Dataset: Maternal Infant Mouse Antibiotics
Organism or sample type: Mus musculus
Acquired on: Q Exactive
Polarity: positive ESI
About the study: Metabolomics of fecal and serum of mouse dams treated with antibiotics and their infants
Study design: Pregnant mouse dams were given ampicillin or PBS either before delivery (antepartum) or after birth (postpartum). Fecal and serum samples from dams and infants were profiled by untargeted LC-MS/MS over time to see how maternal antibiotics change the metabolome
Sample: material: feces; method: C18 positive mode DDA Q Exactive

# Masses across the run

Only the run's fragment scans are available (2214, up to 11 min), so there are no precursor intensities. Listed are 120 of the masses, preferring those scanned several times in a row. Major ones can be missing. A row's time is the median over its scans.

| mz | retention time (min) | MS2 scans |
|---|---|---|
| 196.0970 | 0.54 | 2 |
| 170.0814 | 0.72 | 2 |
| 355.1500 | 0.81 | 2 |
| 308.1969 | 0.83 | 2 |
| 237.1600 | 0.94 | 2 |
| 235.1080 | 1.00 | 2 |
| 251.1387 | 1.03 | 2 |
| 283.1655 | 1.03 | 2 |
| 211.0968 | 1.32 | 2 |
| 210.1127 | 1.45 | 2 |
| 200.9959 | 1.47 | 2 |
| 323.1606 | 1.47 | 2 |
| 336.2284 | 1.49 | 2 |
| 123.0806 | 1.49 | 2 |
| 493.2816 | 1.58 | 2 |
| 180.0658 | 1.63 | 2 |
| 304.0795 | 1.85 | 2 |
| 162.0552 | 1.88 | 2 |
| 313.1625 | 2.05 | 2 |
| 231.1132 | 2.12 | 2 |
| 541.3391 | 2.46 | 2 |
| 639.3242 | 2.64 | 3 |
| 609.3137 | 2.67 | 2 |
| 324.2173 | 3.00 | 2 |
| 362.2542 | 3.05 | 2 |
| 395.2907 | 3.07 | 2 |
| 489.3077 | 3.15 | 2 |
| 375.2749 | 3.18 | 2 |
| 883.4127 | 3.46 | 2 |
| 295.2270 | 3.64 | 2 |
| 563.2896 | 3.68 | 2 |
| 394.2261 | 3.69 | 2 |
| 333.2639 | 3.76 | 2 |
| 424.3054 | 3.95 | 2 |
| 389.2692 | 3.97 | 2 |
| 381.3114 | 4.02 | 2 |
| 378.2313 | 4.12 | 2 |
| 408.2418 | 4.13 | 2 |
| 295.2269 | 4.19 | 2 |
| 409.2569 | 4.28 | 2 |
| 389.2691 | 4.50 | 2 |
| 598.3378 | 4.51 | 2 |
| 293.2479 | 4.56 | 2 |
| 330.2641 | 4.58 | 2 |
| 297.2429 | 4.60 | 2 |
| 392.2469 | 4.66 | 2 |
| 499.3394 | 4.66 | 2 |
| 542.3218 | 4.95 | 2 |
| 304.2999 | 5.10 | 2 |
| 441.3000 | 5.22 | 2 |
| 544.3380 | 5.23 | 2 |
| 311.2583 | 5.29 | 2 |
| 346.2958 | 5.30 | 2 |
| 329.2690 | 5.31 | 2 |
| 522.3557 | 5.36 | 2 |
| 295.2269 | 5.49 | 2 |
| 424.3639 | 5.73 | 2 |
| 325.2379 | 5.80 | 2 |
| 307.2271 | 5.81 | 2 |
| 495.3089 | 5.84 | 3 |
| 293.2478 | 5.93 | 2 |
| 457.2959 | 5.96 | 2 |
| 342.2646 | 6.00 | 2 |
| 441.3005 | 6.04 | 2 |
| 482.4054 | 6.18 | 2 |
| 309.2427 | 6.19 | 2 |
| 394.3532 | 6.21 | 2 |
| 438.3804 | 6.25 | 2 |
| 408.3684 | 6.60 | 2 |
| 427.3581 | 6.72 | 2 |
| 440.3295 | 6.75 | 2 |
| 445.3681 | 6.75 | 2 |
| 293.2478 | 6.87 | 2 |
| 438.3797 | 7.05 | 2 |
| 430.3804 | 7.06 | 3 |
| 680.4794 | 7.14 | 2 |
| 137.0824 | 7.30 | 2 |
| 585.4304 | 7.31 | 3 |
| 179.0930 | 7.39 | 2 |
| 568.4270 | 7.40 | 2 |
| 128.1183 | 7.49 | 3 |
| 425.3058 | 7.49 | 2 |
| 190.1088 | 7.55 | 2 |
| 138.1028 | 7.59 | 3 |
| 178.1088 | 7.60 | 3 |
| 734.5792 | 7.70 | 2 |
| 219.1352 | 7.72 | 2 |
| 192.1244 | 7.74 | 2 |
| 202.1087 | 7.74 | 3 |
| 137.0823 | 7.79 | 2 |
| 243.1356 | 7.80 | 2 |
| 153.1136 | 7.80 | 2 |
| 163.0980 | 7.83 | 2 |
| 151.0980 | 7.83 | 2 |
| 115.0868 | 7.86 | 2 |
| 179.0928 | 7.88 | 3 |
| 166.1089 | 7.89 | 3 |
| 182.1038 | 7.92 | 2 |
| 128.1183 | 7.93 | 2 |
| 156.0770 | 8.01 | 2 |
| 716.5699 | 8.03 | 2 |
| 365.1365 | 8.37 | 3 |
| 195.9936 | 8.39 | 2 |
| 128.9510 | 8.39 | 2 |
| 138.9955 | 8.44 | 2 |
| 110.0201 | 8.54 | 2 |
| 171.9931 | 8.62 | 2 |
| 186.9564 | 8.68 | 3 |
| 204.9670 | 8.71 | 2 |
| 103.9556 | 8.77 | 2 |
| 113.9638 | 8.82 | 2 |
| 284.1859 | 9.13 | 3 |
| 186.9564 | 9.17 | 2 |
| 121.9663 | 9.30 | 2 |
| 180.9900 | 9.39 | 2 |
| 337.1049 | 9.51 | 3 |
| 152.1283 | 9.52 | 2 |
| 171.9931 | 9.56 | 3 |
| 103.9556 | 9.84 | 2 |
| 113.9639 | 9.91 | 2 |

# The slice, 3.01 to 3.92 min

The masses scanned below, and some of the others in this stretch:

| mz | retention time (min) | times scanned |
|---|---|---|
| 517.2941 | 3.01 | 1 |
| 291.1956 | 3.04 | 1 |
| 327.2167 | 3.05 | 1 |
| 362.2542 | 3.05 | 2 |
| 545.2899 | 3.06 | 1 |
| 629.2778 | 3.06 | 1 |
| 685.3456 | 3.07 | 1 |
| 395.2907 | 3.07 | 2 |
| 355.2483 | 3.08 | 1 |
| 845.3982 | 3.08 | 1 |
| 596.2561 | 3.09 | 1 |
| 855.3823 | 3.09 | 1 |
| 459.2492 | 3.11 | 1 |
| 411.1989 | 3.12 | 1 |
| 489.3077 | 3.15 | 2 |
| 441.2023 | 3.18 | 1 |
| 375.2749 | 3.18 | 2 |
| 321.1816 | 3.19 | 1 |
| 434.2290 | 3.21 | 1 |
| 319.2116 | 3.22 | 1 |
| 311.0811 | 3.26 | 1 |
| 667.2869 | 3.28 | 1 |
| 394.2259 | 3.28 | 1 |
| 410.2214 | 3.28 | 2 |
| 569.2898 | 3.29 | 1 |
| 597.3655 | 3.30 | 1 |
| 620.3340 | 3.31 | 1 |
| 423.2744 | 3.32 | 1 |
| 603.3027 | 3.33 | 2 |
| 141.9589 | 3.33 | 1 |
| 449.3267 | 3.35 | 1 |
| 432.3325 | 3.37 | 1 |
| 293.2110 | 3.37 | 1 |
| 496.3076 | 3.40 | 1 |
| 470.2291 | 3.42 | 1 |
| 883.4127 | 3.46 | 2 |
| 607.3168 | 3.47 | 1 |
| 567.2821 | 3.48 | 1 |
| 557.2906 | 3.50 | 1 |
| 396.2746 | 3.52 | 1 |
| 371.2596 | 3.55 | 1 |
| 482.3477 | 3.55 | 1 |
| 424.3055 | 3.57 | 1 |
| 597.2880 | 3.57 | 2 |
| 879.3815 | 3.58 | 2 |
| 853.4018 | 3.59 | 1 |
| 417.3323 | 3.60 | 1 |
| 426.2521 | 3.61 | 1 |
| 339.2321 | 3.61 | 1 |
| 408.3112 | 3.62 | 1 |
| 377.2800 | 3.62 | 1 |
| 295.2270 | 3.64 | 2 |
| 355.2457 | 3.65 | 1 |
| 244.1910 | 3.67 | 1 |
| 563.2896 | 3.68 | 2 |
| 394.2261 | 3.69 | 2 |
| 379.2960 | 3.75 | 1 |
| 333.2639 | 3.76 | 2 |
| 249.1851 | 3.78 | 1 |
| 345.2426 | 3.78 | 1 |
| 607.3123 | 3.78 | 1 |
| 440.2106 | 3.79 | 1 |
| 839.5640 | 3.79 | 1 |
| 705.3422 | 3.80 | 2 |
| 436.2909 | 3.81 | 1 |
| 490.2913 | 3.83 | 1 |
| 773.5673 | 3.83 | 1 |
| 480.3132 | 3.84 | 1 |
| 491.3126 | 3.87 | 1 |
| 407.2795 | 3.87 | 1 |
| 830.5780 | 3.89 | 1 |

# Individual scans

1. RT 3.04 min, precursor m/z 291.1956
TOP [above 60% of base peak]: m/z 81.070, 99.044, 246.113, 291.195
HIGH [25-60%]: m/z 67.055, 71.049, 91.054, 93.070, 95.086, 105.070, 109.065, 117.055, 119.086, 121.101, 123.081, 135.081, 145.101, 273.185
Composition C18H27O3+; not identified further.
Peaks:
  291.195 C18H27O3+ (precursor)
  273.185 C18H25O2+ (H2O lost)
  145.101 C11H13+
  135.081 C9H11O+
  123.081 C8H11O+
  119.086 C9H11+
  117.055 C5H9O3+
  109.065 C7H9O+
  105.070 C8H9+
  99.044 C5H7O2+
  95.086 C7H11+
  93.070 C7H9+
  91.054 C7H7+
  81.070 C6H9+
  71.049 C4H7O+
  67.055 C5H7+

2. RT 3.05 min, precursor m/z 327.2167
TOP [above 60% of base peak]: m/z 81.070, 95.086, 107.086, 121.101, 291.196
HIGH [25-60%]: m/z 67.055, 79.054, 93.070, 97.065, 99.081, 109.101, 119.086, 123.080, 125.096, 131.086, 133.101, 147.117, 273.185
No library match. No formula scored well. Precursor loses 2 H2O to 291.196, 3 H2O to 273.185. Small ions: 147.117 C11H15+, 133.101 C10H13+, 125.096 C8H13O+, 123.080 C8H11O+, 119.086 C9H11+, 109.101 C8H13+, 107.086 C8H11+, 99.081 C6H11O+, 97.065 C6H9O+, 95.086 C7H11+, 93.070 C7H9+, 81.070 C6H9+, 79.054 C6H7+, 67.055 C5H7+.

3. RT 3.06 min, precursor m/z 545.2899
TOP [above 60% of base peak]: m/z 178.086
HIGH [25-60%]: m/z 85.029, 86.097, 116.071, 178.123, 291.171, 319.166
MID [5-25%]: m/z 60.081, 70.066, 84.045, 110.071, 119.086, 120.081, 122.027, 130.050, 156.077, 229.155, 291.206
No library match. No formula scored well. Small ions: 156.077 C6H10N3O2+, 130.050 C5H8NO3+, 120.081 C8H10N+, 119.086 C9H11+, 116.071 C5H10NO2+, 110.071 C5H8N3+, 86.097 C5H12N+, 85.029 C4H5O2+, 84.045 C4H6NO+, 70.066 C4H8N+, 60.081 C3H10N+.

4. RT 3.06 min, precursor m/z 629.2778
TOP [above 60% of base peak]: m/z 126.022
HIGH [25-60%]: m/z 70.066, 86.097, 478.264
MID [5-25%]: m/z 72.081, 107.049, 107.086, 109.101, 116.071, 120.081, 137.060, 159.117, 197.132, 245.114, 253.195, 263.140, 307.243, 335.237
C26H49N2O11S2+; most likely C26H45NO11S2 as [M+NH4]+. No structure assigned.
Peaks:
  307.243 C23H31+
  263.140 C14H19N2O3+
  253.195 C19H25+
  197.132 C15H17+
  159.117 C12H15+
  137.060 C8H9O2+
  126.022 C2H8NO3S+
  120.081 C8H10N+
  116.071 C5H10NO2+
  109.101 C8H13+
  107.086 C8H11+
  107.049 C7H7O+
  86.097 C5H12N+
  72.081 C4H10N+
  70.066 C4H8N+

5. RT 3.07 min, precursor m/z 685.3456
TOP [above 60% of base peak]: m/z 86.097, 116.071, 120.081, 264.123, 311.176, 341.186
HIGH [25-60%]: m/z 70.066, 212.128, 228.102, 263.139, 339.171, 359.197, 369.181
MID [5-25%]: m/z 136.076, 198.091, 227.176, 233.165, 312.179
Ion formula probably C35H49N4O10+.
Peaks:
  369.181 C21H25N2O4+
  359.197 C20H27N2O4+
  341.186 C20H25N2O3+
  339.171 C20H23N2O3+
  311.176 C19H23N2O2+
  264.123 C14H18NO4+
  263.139 C14H19N2O3+
  233.165 C14H21N2O+
  228.102 C14H14NO2+
  227.176 C12H23N2O2+
  212.128 C11H18NO3+
  198.091 C13H12NO+
  136.076 C8H10NO+
  120.081 C8H10N+
  116.071 C5H10NO2+
  86.097 C5H12N+
  70.066 C4H8N+

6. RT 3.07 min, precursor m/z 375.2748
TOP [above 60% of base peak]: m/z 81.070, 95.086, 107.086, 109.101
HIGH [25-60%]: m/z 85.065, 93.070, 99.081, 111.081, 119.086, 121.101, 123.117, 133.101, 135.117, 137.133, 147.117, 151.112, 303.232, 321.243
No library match. No formula scored well. Precursor loses 3 H2O to 321.243. Small ions: 151.112 C10H15O+, 147.117 C11H15+, 137.133 C10H17+, 135.117 C10H15+, 133.101 C10H13+, 123.117 C9H15+, 119.086 C9H11+, 111.081 C7H11O+, 109.101 C8H13+, 107.086 C8H11+, 99.081 C6H11O+, 95.086 C7H11+, 93.070 C7H9+, 85.065 C5H9O+, 81.070 C6H9+.

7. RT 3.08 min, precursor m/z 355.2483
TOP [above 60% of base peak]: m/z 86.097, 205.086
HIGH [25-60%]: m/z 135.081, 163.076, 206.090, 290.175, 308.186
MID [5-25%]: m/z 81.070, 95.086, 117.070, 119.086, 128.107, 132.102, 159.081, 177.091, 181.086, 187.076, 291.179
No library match. No formula scored well. Small ions: 135.081 C9H11O+, 132.102 C6H14NO2+, 128.107 C7H14NO+, 119.086 C9H11+, 117.070 C9H9+, 95.086 C7H11+, 86.097 C5H12N+, 81.070 C6H9+.

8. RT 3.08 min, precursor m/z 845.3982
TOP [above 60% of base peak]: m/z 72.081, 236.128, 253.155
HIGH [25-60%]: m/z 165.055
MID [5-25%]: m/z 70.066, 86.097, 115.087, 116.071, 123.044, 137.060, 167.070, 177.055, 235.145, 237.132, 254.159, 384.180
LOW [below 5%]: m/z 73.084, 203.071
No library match. No formula scored well. Small ions: 167.070 C9H11O3+, 137.060 C8H9O2+, 123.044 C7H7O2+, 116.071 C5H10NO2+, 115.087 C5H11N2O+, 86.097 C5H12N+, 72.081 C4H10N+, 70.066 C4H8N+.

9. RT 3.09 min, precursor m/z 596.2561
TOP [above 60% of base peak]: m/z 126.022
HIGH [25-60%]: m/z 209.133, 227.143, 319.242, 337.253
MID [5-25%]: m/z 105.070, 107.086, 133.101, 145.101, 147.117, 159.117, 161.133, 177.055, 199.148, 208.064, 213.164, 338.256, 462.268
C26H46NO10S2+; most likely C26H45NO10S2 as [M+H]+. No structure assigned.
Chance of each structure for C26H45NO10S2 [M+H]+:
  CC(CCC(=O)NCCS(=O)(=O)O)C1CCC2C3C(OS(=O)(=O)O)CC4CC(O)CCC4(C)C3CC(O)C12C 0.10
  3-Sulfocholyltaurine, CC(CCC(=O)NCCS(=O)(=O)O)C1CCC2C3C(O)CC4CC(OS(=O)(=O)O)CCC4(C)C3CC(O)C12C 0.07
  something else 0.83
Peaks:
  337.253 C24H33O+
  319.242 C24H31+
  227.143 C16H19O+
  213.164 C16H21+
  209.133 C16H17+
  208.064 C7H14NO4S+
  199.148 C15H19+
  177.055 C10H9O3+
  161.133 C12H17+
  159.117 C12H15+
  147.117 C11H15+
  145.101 C11H13+
  133.101 C10H13+
  126.022 C2H8NO3S+
  107.086 C8H11+
  105.070 C8H9+

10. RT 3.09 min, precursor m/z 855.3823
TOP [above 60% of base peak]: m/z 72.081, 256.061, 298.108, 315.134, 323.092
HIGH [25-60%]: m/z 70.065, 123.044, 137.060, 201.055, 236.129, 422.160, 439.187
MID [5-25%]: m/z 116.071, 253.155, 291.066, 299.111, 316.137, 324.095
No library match. No formula scored well. Small ions: 137.060 C8H9O2+, 123.044 C7H7O2+, 116.071 C5H10NO2+, 72.081 C4H10N+, 70.065 C4H8N+.

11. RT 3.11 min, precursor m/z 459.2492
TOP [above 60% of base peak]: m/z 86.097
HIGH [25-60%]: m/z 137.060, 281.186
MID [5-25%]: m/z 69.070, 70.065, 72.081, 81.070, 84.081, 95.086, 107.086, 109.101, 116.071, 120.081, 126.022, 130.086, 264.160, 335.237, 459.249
C25H35N2O6+; most likely C25H34N2O6 as [M+H]+. No structure assigned.
Chance of each structure for C25H34N2O6 [M+H]+:
  COc1cc(CCC(=O)NCCCCCNC(=O)CCc2ccc(O)c(OC)c2)ccc1O (in silico) 0.15
  something else 0.85
Peaks:
  459.249 C25H35N2O6+ (precursor)
  335.237 C24H31O+
  281.186 C15H25N2O3+
  264.160 C15H22NO3+
  137.060 C8H9O2+
  130.086 C6H12NO2+
  120.081 C8H10N+
  116.071 C5H10NO2+
  109.101 C8H13+
  107.086 C8H11+
  95.086 C7H11+
  86.097 C5H12N+
  84.081 C5H10N+
  81.070 C6H9+
  72.081 C4H10N+
  70.065 C4H8N+
  69.070 C5H9+

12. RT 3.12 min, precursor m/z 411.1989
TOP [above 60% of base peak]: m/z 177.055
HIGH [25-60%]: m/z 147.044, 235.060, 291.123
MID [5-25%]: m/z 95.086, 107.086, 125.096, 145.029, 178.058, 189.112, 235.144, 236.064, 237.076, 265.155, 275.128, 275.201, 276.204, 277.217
C19H32NaO8+; most likely C19H32O8 as [M+Na]+. No structure assigned. Another ion of the same compound would help confirm this.
Peaks:
  291.123 C16H19O5+
  275.201 C18H27O2+
  275.128 C16H19O4+
  189.112 C9H17O4+
  177.055 C10H9O3+
  147.044 C9H7O2+
  145.029 C9H5O2+
  125.096 C8H13O+
  107.086 C8H11+
  95.086 C7H11+

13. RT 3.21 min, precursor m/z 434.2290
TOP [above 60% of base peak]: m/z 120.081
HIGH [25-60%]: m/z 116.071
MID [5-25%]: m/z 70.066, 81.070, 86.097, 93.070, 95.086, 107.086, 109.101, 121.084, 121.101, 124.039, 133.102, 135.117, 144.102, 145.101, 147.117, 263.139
C22H32N3O6+; most likely C22H31N3O6 as [M+H]+. No structure assigned.
Peaks:
  263.139 C14H19N2O3+
  147.117 C11H15+
  145.101 C11H13+
  144.102 C7H14NO2+
  135.117 C10H15+
  133.102 C10H13+
  124.039 C6H6NO2+
  120.081 C8H10N+
  116.071 C5H10NO2+
  109.101 C8H13+
  107.086 C8H11+
  95.086 C7H11+
  93.070 C7H9+
  86.097 C5H12N+
  81.070 C6H9+
  70.066 C4H8N+

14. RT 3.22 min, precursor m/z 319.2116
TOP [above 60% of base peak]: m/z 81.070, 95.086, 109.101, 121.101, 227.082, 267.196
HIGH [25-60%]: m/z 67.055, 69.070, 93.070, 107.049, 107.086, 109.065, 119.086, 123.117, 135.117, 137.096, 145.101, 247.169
C16H31O6+; most likely C16H30O6 as [M+H]+. No structure assigned.
Peaks:
  247.169 C16H23O2+
  145.101 C11H13+
  137.096 C9H13O+
  135.117 C10H15+
  123.117 C9H15+
  119.086 C9H11+
  109.101 C8H13+
  109.065 C7H9O+
  107.086 C8H11+
  107.049 C7H7O+
  95.086 C7H11+
  93.070 C7H9+
  81.070 C6H9+
  69.070 C5H9+
  67.055 C5H7+

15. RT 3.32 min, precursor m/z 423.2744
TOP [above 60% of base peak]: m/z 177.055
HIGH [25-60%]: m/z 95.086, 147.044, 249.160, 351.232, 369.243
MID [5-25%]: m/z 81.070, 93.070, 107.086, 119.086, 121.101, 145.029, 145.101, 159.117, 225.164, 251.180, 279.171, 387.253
Ion formula probably C24H39O6+.
Peaks:
  387.253 C24H35O4+ (2 H2O lost)
  369.243 C24H33O3+ (3 H2O lost)
  351.232 C24H31O2+
  225.164 C17H21+
  177.055 C10H9O3+
  159.117 C12H15+
  147.044 C9H7O2+
  145.101 C11H13+
  145.029 C9H5O2+
  119.086 C9H11+
  107.086 C8H11+
  95.086 C7H11+
  93.070 C7H9+
  81.070 C6H9+

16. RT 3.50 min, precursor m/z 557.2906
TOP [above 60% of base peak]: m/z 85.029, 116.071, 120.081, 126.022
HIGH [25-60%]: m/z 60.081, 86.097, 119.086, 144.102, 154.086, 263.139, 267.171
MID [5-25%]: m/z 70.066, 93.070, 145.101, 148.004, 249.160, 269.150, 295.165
The ion is best explained as C23H44F2N4O7P+.
Peaks:
  295.165 C15H23N2O4+
  269.150 C13H21N2O4+
  267.171 C14H23N2O3+
  263.139 C14H19N2O3+
  249.160 C14H21N2O2+
  154.086 C8H12NO2+
  145.101 C11H13+
  144.102 C7H14NO2+
  120.081 C8H10N+
  119.086 C9H11+
  116.071 C5H10NO2+
  93.070 C7H9+
  86.097 C5H12N+
  85.029 C4H5O2+
  70.066 C4H8N+
  60.081 C3H10N+

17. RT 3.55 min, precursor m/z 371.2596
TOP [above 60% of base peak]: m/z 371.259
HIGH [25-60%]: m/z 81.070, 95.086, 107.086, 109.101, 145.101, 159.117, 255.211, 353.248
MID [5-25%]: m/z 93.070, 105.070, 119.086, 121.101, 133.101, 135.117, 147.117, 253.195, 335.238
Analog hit: 7-hydroxy-10-(hydroxymethyl)-4,8,11,15-tetramethylbicyclo[11.2.0]pentadeca-4,8,14-trien-6-one | CC1=CC(=O)C(O)C(C)=CC(CO)C(C)CC2C=C(C)C2CC1 | [M+H-H2O]+ | delta +70.0419 | +C4H6O. That gives C24H35O3+. The formula is firmer than the structure.
Peaks:
  371.259 C24H35O3+ (precursor)
  353.248 C24H33O2+ (H2O lost)
  335.238 C24H31O+ (2 H2O lost)
  255.211 C19H27+
  159.117 C12H15+
  147.117 C11H15+
  145.101 C11H13+
  135.117 C10H15+
  133.101 C10H13+
  119.086 C9H11+
  109.101 C8H13+
  107.086 C8H11+
  105.070 C8H9+
  95.086 C7H11+
  93.070 C7H9+
  81.070 C6H9+

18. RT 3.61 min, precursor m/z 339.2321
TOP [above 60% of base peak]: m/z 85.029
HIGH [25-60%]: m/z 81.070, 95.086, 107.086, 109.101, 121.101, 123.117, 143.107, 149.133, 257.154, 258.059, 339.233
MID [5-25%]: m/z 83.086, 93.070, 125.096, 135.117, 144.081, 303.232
Composition C23H31O2+; not identified further. Another ion of the same compound would help confirm this.
Peaks:
  339.233 C23H31O2+ (precursor)
  257.154 C17H21O2+ (C6H10 lost)
  149.133 C11H17+
  143.107 C8H15O2+
  135.117 C10H15+
  125.096 C8H13O+
  123.117 C9H15+
  109.101 C8H13+
  107.086 C8H11+
  95.086 C7H11+
  93.070 C7H9+
  85.029 C4H5O2+
  83.086 C6H11+
  81.070 C6H9+

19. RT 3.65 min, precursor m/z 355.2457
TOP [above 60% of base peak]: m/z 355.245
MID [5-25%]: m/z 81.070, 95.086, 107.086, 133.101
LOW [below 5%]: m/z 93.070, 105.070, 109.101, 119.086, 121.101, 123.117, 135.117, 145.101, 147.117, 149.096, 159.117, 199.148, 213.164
C18H36NaO5+; most likely C18H36O5 as [M+Na]+. No structure assigned. Another ion of the same compound would help confirm this.
Peaks:
  355.245 C18H36NaO5+ (precursor)
  213.164 C16H21+
  199.148 C15H19+
  159.117 C12H15+
  149.096 C10H13O+
  147.117 C11H15+
  145.101 C11H13+
  135.117 C10H15+
  133.101 C10H13+
  123.117 C9H15+
  119.086 C9H11+
  109.101 C8H13+
  107.086 C8H11+
  105.070 C8H9+
  95.086 C7H11+
  93.070 C7H9+
  81.070 C6H9+

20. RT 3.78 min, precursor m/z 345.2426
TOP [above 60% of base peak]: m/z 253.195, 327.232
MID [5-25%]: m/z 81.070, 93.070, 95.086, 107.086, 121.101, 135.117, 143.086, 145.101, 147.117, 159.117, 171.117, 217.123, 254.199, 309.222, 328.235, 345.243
Composition C22H33O3+; not identified further.
Peaks:
  345.243 C22H33O3+ (precursor)
  327.232 C22H31O2+ (H2O lost)
  309.222 C22H29O+ (2 H2O lost)
  253.195 C19H25+ (C3H8O3 lost)
  217.123 C14H17O2+
  171.117 C13H15+
  159.117 C12H15+
  147.117 C11H15+
  145.101 C11H13+
  143.086 C11H11+
  135.117 C10H15+
  107.086 C8H11+
  95.086 C7H11+
  93.070 C7H9+
  81.070 C6H9+

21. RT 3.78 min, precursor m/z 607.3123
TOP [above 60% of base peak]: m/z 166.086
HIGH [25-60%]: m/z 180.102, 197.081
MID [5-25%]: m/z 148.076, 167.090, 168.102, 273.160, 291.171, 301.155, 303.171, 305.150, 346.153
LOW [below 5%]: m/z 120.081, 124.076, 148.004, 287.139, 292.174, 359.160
C33H43N4O7+; most likely C33H42N4O7 as [M+H]+. No structure assigned. Likely class: Tetrapyrroles and derivatives.
Peaks:
  359.160 C19H23N2O5+
  305.150 C16H21N2O4+
  303.171 C17H23N2O3+
  301.155 C17H21N2O3+
  291.171 C16H23N2O3+
  273.160 C16H21N2O2+
  197.081 C10H13O4+
  180.102 C10H14NO2+
  168.102 C9H14NO2+
  166.086 C9H12NO2+
  148.076 C9H10NO+

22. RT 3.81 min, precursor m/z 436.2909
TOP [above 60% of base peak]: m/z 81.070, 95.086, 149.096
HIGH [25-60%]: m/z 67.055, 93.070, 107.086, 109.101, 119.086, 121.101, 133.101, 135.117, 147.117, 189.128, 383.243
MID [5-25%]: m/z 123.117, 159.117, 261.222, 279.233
C21H42NO8+; most likely C21H38O8 as [M+NH4]+. No structure assigned.
Peaks:
  383.243 C21H35O6+ (2 H2O + NH3 lost)
  279.233 C18H31O2+
  261.222 C18H29O+
  189.128 C13H17O+
  159.117 C12H15+
  149.096 C10H13O+
  147.117 C11H15+
  135.117 C10H15+
  133.101 C10H13+
  123.117 C9H15+
  119.086 C9H11+
  109.101 C8H13+
  107.086 C8H11+
  95.086 C7H11+
  93.070 C7H9+
  81.070 C6H9+
  67.055 C5H7+

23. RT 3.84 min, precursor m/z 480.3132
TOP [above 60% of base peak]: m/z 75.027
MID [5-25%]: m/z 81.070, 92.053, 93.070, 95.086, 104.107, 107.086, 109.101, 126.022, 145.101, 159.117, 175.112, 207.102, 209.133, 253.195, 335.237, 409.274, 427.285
C27H46NO4S+; most likely C27H45NO4S as [M+H]+. No structure assigned. Likely class: Steroids and steroid derivatives.
Chance of each structure for C27H45NO4S [M+H]+:
  CSCCNC(=O)CCC(C)C1CCC2C3C(O)CC4CC(O)CCC4(C)C3CC(=O)C12C (in silico) 0.06
  CSCCNC(=O)CCC(C)C1CCC2C3C(=O)C(O)C4CC(O)CCC4(C)C3CCC12C (in silico) 0.06
  something else 0.88
Peaks:
  335.237 C24H31O+
  253.195 C19H25+
  209.133 C16H17+
  207.102 C12H15O3+
  175.112 C12H15O+
  159.117 C12H15+
  145.101 C11H13+
  126.022 C2H8NO3S+
  109.101 C8H13+
  107.086 C8H11+
  104.107 C5H14NO+
  95.086 C7H11+
  93.070 C7H9+
  92.053 C3H10NS+
  81.070 C6H9+
  75.027 C3H7S+

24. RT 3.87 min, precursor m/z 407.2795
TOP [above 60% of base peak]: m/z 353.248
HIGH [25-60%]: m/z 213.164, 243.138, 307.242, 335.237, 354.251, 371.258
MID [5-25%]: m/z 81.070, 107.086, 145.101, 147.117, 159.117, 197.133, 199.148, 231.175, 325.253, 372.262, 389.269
[M+H]+ of 3-alpha-7-beta-12-keto (C24H38O5); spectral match. CC(CCC(=O)O)C1CCC2C3C(O)CC4CC(O)CCC4(C)C3CC(=O)C12C. Class: Lipids and lipid-like molecules > Steroids and steroid derivatives.
Peaks:
  389.269 C24H37O4+ (H2O lost)
  371.258 C24H35O3+ (2 H2O lost)
  353.248 C24H33O2+ (3 H2O lost)
  335.237 C24H31O+
  325.253 C23H33O+
  307.242 C23H31+
  231.175 C16H23O+
  213.164 C16H21+
  199.148 C15H19+
  197.133 C15H17+
  159.117 C12H15+
  147.117 C11H15+
  145.101 C11H13+
  107.086 C8H11+
  81.070 C6H9+

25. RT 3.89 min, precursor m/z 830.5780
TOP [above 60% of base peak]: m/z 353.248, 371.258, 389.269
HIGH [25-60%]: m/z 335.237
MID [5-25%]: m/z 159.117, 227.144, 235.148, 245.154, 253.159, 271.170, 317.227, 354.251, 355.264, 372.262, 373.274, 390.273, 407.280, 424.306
Elutes with scan 24, and the two masses fit one molecule, C24H38O5, as [M+H]+ there and [2M+NH4]+ here. The ion is then C48H80NO10+.
Peaks:
  424.306 C24H42NO5+
  407.280 C24H39O5+
  389.269 C24H37O4+
  373.274 C24H37O3+
  371.258 C24H35O3+
  355.264 C24H35O2+
  353.248 C24H33O2+
  335.237 C24H31O+
  317.227 C24H29+
  271.170 C18H23O2+
  253.159 C18H21O+
  245.154 C16H21O2+
  235.148 C18H19+
  227.144 C16H19O+
  159.117 C12H15+

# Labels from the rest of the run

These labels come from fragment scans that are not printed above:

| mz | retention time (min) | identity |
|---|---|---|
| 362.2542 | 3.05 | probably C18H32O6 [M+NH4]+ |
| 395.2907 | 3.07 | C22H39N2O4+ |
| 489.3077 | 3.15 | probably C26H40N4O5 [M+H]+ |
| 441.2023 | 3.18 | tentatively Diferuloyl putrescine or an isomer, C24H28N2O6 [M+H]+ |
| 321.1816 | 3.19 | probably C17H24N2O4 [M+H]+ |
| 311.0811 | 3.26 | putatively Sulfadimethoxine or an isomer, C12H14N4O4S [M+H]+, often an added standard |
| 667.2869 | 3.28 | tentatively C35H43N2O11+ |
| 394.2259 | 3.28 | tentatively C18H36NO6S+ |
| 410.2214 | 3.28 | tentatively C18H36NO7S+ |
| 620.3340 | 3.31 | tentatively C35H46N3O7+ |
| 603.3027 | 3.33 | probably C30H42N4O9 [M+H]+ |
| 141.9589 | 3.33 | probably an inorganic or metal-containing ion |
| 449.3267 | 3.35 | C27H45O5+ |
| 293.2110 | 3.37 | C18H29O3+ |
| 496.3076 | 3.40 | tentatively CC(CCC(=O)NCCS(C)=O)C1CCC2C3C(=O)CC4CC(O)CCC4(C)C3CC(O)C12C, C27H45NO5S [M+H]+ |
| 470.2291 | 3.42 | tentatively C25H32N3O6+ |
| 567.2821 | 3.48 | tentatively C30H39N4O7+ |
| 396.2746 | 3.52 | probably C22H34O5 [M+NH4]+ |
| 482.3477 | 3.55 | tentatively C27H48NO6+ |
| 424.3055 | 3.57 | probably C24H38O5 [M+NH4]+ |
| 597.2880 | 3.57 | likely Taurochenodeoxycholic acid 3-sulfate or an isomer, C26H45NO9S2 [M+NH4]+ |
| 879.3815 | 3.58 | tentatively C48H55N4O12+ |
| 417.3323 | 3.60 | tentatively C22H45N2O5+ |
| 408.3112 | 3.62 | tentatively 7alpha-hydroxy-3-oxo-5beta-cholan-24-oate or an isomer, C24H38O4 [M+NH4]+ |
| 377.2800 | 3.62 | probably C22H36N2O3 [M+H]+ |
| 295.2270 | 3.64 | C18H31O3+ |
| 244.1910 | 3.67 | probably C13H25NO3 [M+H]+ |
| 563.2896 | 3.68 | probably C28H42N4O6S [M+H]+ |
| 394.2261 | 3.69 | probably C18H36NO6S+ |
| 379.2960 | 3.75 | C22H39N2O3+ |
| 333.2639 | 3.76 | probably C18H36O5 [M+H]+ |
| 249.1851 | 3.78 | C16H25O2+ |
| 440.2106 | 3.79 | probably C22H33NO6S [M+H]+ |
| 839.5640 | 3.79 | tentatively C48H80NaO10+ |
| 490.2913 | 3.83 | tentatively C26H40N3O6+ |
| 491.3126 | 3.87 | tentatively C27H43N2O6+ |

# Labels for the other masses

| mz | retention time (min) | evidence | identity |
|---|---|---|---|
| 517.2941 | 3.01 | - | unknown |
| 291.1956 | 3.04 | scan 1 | C18H27O3+ |
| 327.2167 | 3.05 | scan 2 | unknown |
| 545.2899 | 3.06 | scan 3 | unknown |
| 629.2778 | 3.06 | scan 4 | probably C26H45NO11S2 [M+NH4]+ |
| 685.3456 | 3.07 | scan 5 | tentatively C35H49N4O10+ |
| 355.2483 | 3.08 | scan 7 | unknown |
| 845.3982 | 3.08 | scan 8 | unknown |
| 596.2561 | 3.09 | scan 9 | probably C26H45NO10S2 [M+H]+ |
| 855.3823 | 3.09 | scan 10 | unknown |
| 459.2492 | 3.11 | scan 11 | probably C25H34N2O6 [M+H]+ |
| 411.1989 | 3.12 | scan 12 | probably C19H32O8 [M+Na]+ |
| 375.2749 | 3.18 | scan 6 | unknown |
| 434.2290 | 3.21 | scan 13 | probably C22H31N3O6 [M+H]+ |
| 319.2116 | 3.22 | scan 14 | probably C16H30O6 [M+H]+ |
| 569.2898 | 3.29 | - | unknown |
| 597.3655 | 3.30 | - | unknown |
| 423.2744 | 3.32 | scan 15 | tentatively C24H39O6+ |
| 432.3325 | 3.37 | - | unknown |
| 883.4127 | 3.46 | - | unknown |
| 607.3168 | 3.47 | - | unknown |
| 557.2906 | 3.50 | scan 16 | C23H44F2N4O7P+ |
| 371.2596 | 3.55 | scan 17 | C24H35O3+ |
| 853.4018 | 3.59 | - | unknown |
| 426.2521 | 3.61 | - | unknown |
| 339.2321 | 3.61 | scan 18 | probably C23H31O2+ |
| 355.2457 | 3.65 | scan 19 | probably C18H36O5 [M+Na]+ |
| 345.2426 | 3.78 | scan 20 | C22H33O3+ |
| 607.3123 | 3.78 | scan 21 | probably C33H42N4O7 [M+H]+ |
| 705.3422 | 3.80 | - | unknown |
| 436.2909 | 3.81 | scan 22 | probably C21H38O8 [M+NH4]+ |
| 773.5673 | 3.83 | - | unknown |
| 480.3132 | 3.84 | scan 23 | probably C27H45NO4S [M+H]+ |
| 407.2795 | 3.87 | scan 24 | putatively 3-alpha-7-beta-12-keto, C24H38O5 [M+H]+ |
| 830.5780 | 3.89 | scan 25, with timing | probably [2M+NH4]+ of the molecule that gives 407.2795 (putatively 3-alpha-7-beta-12-keto) |

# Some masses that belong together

- At 3.87 min, 2 masses probably come from one molecule, putatively 3-alpha-7-beta-12-keto (C24H38O5): 407.2795 [M+H]+ and 830.5780 [2M+NH4]+.